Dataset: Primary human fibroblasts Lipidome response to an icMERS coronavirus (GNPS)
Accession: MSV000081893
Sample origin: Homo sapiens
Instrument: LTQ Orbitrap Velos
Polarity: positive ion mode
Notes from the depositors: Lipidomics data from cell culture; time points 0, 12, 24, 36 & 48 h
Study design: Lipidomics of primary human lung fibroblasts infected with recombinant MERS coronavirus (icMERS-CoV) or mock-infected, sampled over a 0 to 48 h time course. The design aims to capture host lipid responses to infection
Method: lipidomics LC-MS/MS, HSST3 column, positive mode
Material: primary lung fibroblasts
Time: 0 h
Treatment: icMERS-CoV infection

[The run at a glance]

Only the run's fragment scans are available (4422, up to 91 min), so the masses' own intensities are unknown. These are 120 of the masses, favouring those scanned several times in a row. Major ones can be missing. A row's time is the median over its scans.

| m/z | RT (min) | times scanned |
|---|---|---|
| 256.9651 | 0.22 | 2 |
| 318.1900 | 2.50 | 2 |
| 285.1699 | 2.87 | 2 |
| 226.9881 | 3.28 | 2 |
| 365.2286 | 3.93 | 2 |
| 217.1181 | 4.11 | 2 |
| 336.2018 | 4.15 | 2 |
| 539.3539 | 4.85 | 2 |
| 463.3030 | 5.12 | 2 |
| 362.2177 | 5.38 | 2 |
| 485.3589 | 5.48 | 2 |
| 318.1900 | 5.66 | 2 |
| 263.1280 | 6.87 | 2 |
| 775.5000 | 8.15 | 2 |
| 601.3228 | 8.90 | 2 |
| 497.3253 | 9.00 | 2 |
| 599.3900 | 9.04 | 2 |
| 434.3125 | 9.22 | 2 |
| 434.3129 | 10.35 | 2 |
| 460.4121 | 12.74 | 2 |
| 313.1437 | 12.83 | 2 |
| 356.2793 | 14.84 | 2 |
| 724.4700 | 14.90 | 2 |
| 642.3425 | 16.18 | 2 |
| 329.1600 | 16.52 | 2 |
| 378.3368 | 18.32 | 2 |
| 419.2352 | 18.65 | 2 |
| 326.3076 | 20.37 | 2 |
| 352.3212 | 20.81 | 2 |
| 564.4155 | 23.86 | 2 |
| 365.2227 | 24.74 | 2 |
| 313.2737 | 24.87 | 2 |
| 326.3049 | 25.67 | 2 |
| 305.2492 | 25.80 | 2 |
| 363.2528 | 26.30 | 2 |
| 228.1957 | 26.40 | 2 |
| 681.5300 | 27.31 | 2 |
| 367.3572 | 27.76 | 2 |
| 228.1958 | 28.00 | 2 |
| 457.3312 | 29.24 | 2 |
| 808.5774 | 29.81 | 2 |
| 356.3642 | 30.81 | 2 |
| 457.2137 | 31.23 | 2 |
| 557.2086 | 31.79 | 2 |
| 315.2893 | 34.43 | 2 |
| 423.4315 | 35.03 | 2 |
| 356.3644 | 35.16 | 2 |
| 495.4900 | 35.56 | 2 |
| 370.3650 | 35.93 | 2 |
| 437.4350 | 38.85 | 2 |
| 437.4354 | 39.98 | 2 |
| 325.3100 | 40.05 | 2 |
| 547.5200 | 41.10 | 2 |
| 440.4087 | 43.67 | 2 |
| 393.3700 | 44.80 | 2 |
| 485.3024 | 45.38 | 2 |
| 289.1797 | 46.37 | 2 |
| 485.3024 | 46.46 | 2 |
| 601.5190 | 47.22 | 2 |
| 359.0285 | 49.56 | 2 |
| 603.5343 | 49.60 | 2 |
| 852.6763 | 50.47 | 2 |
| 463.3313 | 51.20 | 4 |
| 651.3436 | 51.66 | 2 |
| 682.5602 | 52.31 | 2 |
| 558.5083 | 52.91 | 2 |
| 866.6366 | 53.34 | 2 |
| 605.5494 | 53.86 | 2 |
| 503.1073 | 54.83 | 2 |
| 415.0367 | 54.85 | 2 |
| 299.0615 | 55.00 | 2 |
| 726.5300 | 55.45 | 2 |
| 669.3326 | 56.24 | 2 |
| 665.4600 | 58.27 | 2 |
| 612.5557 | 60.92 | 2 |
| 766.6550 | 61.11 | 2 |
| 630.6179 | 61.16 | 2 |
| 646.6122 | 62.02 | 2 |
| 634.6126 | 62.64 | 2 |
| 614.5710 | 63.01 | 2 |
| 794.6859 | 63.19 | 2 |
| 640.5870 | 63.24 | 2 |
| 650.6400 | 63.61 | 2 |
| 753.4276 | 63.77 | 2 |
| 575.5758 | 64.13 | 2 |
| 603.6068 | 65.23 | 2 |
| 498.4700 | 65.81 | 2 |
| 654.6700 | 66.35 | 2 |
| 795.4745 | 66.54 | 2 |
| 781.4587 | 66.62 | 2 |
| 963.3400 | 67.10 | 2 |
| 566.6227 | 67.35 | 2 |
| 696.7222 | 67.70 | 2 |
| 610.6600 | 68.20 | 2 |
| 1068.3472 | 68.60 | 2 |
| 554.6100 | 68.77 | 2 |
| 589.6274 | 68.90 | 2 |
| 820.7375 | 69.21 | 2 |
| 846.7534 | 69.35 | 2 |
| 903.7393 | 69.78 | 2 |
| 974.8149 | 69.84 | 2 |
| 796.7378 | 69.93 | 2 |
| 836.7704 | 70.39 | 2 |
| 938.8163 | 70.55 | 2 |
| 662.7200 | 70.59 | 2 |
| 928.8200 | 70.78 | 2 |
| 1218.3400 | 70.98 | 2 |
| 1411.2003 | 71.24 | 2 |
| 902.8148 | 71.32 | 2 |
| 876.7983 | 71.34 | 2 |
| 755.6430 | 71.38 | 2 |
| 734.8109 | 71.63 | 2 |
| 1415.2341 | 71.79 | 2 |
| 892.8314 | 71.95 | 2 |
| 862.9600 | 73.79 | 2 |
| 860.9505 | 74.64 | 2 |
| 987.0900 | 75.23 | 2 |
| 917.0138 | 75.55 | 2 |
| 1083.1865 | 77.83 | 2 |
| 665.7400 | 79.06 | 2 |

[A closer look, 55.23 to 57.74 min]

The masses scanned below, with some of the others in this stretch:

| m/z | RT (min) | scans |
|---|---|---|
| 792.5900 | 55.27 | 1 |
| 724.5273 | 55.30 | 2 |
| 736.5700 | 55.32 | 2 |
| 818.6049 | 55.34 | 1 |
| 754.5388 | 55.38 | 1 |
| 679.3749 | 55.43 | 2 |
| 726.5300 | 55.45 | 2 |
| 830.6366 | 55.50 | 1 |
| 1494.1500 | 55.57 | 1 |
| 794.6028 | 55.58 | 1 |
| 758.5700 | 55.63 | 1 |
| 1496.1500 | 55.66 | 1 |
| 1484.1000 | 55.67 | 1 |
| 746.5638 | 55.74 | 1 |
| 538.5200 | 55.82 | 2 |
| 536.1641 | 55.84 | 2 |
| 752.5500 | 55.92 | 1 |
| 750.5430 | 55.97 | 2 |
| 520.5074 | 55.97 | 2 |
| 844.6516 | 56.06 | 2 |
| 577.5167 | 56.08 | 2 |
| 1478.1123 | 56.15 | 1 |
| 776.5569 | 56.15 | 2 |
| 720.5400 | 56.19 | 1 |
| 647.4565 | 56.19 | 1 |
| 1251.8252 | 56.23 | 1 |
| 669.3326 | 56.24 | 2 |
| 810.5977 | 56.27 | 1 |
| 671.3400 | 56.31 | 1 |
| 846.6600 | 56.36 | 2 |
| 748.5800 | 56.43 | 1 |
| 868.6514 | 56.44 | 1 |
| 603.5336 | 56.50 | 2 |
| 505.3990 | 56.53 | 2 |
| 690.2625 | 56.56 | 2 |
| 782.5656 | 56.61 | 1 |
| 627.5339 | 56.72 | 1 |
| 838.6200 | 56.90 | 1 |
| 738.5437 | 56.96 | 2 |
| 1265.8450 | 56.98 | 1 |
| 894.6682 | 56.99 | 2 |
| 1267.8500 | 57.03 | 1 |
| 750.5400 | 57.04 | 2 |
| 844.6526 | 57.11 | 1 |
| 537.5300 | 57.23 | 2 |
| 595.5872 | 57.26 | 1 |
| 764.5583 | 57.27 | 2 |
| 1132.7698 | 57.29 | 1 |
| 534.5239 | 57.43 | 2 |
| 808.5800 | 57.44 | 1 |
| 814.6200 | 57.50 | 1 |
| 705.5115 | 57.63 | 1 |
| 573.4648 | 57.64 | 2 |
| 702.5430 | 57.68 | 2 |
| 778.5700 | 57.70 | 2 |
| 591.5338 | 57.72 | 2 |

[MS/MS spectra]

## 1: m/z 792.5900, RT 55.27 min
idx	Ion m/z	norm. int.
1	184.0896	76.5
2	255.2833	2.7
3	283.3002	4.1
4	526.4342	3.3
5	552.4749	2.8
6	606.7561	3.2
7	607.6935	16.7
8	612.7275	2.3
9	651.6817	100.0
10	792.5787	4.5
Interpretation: Best ion formula, uncertain: C46H83NO7P+. Some main peaks are unassigned, so the spectrum may be mixed.

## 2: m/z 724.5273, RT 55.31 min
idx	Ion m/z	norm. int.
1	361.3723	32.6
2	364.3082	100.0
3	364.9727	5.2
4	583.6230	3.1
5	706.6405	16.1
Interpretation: Ion formula C41H75NO7P+; adduct and structure open. Confidence 0.94. Likely class: Glycerophospholipids. A better scan would help confirm this.

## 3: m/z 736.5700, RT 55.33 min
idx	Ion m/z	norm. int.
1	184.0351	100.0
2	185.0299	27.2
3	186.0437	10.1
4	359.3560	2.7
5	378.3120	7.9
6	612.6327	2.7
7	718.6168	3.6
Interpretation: Formula candidates: C41H79NNaO8+ 0.17.

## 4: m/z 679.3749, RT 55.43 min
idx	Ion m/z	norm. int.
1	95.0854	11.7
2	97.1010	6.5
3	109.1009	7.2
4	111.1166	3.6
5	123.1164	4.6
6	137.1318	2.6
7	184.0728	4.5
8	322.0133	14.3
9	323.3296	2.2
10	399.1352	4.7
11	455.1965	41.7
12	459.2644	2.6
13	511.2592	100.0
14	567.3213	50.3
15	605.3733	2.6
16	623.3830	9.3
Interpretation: Low-mass fragments fit 109.1009 C8H13+, 97.1010 C7H13+, 95.0854 C7H11+.

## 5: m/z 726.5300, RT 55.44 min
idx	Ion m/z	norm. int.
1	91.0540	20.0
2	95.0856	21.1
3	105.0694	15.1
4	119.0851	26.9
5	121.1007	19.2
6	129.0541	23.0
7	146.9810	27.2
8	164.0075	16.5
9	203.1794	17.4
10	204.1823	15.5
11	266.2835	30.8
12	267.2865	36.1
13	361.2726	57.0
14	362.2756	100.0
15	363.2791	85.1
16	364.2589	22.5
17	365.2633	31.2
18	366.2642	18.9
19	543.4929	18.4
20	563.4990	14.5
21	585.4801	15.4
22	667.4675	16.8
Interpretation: Low-mass fragments fit 121.1007 C9H13+, 119.0851 C9H11+, 105.0694 C8H9+, 95.0856 C7H11+, 91.0540 C7H7+.

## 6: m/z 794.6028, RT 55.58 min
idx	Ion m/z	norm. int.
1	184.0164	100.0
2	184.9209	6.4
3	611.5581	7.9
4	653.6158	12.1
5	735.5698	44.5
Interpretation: Ion C46H85NO7P+, likely [M+H]+ of C46H84NO7P; structure open. A better scan would help confirm this. Confidence 0.72.
Fragment ions:
- 735.5698 = C44H80O6P+ (loss of C2H5NO)
- 184.0164 = C7H7NO3P+

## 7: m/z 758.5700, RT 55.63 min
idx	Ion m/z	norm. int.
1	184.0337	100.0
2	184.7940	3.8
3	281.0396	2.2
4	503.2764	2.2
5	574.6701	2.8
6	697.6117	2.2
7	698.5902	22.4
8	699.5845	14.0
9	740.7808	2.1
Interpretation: Best ion formula, uncertain: C42H81NO8P+. A better scan would help confirm this.

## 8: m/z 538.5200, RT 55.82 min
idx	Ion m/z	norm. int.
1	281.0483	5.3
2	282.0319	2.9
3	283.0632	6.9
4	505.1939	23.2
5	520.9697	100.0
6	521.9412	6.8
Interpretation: Best ion formula, uncertain: C34H68NO3+. A better scan would help confirm this. Some main peaks are unassigned, so the spectrum may be mixed.

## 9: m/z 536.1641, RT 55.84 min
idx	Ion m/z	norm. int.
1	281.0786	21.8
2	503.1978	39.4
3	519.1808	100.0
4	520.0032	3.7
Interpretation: Reads as siloxane background ion. A better scan would help confirm this. Confidence 0.93.

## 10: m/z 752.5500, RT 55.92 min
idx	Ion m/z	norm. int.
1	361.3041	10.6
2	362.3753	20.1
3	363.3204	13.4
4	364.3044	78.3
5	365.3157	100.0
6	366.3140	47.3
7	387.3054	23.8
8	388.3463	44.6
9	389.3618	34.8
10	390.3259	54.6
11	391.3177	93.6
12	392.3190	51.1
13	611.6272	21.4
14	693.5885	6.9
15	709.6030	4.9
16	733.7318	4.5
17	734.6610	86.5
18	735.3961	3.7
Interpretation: Best ion formula, uncertain: C43H77NO7P+. The selected precursor is its M+2 isotope peak. Confidence 0.78.

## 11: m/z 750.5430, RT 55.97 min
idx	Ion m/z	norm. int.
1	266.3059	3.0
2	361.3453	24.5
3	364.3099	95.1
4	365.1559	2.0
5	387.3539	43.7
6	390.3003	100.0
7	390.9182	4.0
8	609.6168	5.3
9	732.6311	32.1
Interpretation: Ion formula C43H77NO7P+; adduct and structure open. A better scan would help confirm this. Confidence 0.98.
Fragment ions:
- 390.3003 = C24H40NO3+
- 361.3453 = C25H45O+

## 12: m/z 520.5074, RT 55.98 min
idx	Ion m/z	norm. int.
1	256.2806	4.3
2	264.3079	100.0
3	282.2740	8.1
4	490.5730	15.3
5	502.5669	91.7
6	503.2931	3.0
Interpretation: Ion formula C34H66NO2+; adduct and structure open. A better scan would help confirm this. Some main peaks are unassigned, so the spectrum may be mixed.

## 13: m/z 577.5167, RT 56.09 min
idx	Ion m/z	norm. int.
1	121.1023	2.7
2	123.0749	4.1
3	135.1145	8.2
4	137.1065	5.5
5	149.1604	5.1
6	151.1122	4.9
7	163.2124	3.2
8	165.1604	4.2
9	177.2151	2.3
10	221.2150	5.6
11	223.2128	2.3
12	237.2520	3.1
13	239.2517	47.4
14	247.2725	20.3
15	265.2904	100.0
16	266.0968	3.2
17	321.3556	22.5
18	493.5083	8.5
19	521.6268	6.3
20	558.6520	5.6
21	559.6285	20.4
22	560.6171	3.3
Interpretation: Ion formula C37H69O4+; adduct and structure open. A better scan would help confirm this.

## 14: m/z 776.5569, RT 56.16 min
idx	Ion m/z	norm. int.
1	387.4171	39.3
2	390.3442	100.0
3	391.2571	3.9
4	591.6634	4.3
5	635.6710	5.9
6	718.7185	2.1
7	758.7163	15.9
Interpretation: Ion formula C45H79NO7P+; adduct and structure open. A better scan would help confirm this.

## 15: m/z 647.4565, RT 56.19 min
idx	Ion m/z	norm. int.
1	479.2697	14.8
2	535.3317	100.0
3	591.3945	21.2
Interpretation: Likely Irgafos 168, CC(C)(C)c1ccc(OP(Oc2ccc(C(C)(C)C)cc2C(C)(C)C)Oc2ccc(C(C)(C)C)cc2C(C)(C)C)c(C(C)(C)C)c1 or a close isomer (C42H63O3P, [M+H]+). Confidence 0.72.
Chance of each structure for C42H63O3P [M+H]+:
- Irgafos 168, CC(C)(C)c1ccc(OP(Oc2ccc(C(C)(C)C)cc2C(C)(C)C)Oc2ccc(C(C)(C)C)cc2C(C)(C)C)c(C(C)(C)C)c1: 41%
- none of these: 59%
Fragment ions:
- 591.3945 = C38H56O3P+ (loss of C4H8)
- 535.3317 = C34H48O3P+ (loss of C8H16)
- 479.2697 = C30H40O3P+ (loss of C12H24)

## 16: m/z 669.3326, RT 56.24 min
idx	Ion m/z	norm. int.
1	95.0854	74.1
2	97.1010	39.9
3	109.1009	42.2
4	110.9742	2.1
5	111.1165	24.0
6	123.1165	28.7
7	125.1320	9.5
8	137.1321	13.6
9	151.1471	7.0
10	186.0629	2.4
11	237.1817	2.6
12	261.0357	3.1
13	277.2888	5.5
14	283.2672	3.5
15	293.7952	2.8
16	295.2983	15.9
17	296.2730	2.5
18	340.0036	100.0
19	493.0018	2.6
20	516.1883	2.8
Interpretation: Low-mass fragments fit 151.1471 C11H19+, 137.1321 C10H17+, 125.1320 C9H17+, 123.1165 C9H15+, 111.1165 C8H15+, 109.1009 C8H13+, 97.1010 C7H13+, 95.0854 C7H11+.

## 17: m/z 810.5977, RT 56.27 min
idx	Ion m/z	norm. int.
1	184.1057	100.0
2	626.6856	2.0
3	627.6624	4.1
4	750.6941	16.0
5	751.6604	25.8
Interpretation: Best ion formula, uncertain: C46H85NO8P+. Some main peaks are unassigned, so the spectrum may be mixed.

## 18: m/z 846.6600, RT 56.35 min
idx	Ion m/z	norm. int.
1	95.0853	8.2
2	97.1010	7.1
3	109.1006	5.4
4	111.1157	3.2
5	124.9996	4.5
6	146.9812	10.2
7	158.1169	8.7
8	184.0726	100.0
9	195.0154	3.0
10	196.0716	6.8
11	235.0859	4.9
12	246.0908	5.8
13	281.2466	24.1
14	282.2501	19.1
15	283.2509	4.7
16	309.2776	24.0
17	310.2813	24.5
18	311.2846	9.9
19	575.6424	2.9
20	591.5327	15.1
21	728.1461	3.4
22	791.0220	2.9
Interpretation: Low-mass fragments fit 109.1006 C8H13+, 97.1010 C7H13+, 95.0853 C7H11+.

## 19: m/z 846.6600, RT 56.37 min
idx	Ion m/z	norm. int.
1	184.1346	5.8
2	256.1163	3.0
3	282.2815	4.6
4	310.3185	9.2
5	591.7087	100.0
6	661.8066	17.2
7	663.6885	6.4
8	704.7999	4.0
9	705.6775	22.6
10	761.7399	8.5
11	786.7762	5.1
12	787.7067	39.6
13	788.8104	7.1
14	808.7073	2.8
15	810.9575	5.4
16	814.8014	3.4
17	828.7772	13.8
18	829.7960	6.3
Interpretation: Best ion formula, uncertain: C54H88NO6+. A better scan would help confirm this. Some main peaks are unassigned, so the spectrum may be mixed.

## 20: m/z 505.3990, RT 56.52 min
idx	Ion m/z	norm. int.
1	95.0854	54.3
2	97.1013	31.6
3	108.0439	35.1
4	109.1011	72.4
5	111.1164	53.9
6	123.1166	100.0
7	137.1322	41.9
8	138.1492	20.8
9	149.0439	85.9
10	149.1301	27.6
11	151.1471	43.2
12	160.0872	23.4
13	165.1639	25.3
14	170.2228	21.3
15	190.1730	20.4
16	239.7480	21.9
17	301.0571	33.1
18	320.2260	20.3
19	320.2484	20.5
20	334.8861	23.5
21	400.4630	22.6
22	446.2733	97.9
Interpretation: Low-mass fragments fit 165.1639 C12H21+, 151.1471 C11H19+, 137.1322 C10H17+, 123.1166 C9H15+, 111.1164 C8H15+, 109.1011 C8H13+, 97.1013 C7H13+, 95.0854 C7H11+.

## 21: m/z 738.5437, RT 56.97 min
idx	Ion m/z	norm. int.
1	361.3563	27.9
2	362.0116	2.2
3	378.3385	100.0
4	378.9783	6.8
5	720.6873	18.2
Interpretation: Ion formula C42H77NO7P+; adduct and structure open. A better scan would help confirm this. Confidence 0.98.

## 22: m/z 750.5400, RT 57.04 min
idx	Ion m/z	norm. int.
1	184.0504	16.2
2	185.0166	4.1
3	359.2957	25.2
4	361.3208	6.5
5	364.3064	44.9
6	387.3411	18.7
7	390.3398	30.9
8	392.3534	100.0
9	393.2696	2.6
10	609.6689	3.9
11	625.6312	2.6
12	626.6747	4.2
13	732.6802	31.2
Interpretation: Best ion formula, uncertain: C43H77NO7P+. Confidence 0.52.
Fragment ions:
- 392.3534 = C25H46NO2+
- 359.2957 = C24H39O2+
- 184.0504 = C12H8O2+•

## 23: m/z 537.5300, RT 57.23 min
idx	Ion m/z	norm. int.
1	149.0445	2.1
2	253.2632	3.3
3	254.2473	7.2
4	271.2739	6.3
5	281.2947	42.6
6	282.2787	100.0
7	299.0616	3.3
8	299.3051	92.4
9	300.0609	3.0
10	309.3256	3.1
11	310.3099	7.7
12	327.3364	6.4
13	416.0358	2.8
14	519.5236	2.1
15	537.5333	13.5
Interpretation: Ion C34H69N2O2+, likely [M+H]+ of C34H68N2O2; structure open. Confidence 0.99.
Fragment ions:
- 537.5333 = C34H69N2O2+ (precursor)
- 327.3364 = C20H43N2O+
- 310.3099 = C20H40NO+
- 299.3051 = C18H39N2O+
- 282.2787 = C18H36NO+
- 281.2947 = C18H37N2+
- 271.2739 = C16H35N2O+
- 254.2473 = C16H32NO+

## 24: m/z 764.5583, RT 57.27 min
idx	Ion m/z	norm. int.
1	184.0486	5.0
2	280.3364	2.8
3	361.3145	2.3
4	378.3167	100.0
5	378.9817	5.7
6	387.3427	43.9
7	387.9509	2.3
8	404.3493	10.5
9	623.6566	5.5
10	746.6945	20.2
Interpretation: Ion formula C44H79NO7P+; adduct and structure open. A better scan would help confirm this. Confidence 0.98.
Fragment ions:
- 378.3167 = C27H40N+

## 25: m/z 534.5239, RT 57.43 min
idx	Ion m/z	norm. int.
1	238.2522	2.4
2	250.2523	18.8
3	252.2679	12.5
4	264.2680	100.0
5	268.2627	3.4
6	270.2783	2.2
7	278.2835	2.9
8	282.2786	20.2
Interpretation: [M+H-H2O]+ of Cer 18:1;O2/17:0, C35H69NO3 (rule-based lipid annotation).
Fragment ions:
- 282.2786 = C18H36NO+
- 264.2680 = C18H34N+
- 252.2679 = C17H34N+
- 250.2523 = C17H32N+

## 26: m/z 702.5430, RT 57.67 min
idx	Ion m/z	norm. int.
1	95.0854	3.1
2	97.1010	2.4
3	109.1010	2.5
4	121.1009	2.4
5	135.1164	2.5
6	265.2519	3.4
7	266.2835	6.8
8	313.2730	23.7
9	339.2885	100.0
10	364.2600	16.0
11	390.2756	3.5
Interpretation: Ion C39H77NO7P+, likely [M+H]+ of C39H76NO7P; structure open. Confidence 0.98.
Fragment ions:
- 364.2600 = C18H39NO4P+
- 339.2885 = C21H39O3+
- 313.2730 = C19H37O3+
- 266.2835 = C18H36N+

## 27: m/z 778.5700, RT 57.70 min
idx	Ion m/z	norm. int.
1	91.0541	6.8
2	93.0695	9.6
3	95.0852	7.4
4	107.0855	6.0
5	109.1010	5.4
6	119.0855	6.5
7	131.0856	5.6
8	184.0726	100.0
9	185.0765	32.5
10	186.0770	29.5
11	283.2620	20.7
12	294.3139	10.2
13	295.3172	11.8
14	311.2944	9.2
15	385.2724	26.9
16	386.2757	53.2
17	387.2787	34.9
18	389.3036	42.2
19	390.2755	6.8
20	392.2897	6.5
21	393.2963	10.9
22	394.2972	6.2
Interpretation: Formula only (level 4): ion C45H81NO7P+; adduct uncertain.
Fragment ions:
- 392.2897 = C20H43NO4P+
- 390.2755 = C20H41NO4P+
- 389.3036 = C25H41O3+
- 311.2944 = C20H39O2+
- 294.3139 = C20H40N+
- 283.2620 = C18H35O2+
- 184.0726 = C5H15NO4P+
- 131.0856 = C10H11+
- 119.0855 = C9H11+
- 109.1010 = C8H13+
- 107.0855 = C8H11+
- 95.0852 = C7H11+
- 93.0695 = C7H9+
- 91.0541 = C7H7+

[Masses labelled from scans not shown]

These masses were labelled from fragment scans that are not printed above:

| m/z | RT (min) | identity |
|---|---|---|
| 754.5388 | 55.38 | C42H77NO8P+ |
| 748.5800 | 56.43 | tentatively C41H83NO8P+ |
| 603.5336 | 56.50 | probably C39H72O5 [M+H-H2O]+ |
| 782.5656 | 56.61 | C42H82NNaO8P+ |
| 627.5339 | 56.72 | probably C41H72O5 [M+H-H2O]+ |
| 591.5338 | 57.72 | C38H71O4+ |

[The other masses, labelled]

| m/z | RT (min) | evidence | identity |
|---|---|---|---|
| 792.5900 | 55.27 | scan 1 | tentatively C46H83NO7P+ (the spectrum may be mixed) |
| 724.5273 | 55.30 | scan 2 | probably C41H75NO7P+ |
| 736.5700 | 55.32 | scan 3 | not assigned |
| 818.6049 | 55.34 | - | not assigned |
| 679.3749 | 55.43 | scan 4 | not assigned |
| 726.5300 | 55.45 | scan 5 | not assigned |
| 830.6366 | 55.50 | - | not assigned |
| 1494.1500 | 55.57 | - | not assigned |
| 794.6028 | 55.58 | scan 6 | probably C46H84NO7P [M+H]+ |
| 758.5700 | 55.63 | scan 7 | tentatively C42H81NO8P+ |
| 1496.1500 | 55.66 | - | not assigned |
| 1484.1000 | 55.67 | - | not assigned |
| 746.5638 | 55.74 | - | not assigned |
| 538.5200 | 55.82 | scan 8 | tentatively C34H68NO3+ (the spectrum may be mixed) |
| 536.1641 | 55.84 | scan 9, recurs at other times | probably a siloxane background ion (perhaps background, or a peak's tail) |
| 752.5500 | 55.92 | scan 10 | perhaps an isotope peak of C43H77NO7P+ |
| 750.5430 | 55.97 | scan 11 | probably C43H77NO7P+ |
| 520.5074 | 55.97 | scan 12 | probably C34H66NO2+ (the spectrum may be mixed) |
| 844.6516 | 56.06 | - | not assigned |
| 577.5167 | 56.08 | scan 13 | probably C37H69O4+ |
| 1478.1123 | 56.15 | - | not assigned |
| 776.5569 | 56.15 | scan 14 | probably C45H79NO7P+ |
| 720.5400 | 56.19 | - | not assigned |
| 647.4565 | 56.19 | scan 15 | likely Irgafos 168 or an isomer, C42H63O3P [M+H]+, usually a lab contaminant |
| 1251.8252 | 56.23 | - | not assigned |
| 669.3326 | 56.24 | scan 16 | not assigned |
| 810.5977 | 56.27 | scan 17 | tentatively C46H85NO8P+ (the spectrum may be mixed) |
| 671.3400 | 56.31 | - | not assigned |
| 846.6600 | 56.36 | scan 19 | tentatively C54H88NO6+ (the spectrum may be mixed) |
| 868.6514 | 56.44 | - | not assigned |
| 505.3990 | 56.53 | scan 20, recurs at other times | not assigned (perhaps background, or a peak's tail) |
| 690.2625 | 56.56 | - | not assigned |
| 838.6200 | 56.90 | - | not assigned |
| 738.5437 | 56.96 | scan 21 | probably C42H77NO7P+ |
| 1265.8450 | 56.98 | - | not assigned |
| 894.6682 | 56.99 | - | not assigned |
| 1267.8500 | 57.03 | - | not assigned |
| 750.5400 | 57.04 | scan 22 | tentatively C43H77NO7P+ |
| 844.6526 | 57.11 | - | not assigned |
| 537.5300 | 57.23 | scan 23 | probably C34H68N2O2 [M+H]+ |
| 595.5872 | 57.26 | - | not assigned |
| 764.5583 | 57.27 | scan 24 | probably C44H79NO7P+ |
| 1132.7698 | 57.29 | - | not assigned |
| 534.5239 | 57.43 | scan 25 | Cer 18:1;O2/17:0, C35H69NO3 [M+H-H2O]+ |
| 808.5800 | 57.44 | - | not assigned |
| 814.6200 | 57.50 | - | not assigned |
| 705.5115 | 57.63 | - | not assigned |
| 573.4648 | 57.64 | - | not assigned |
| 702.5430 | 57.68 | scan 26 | probably C39H76NO7P [M+H]+ |
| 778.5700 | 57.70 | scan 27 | C45H81NO7P+ |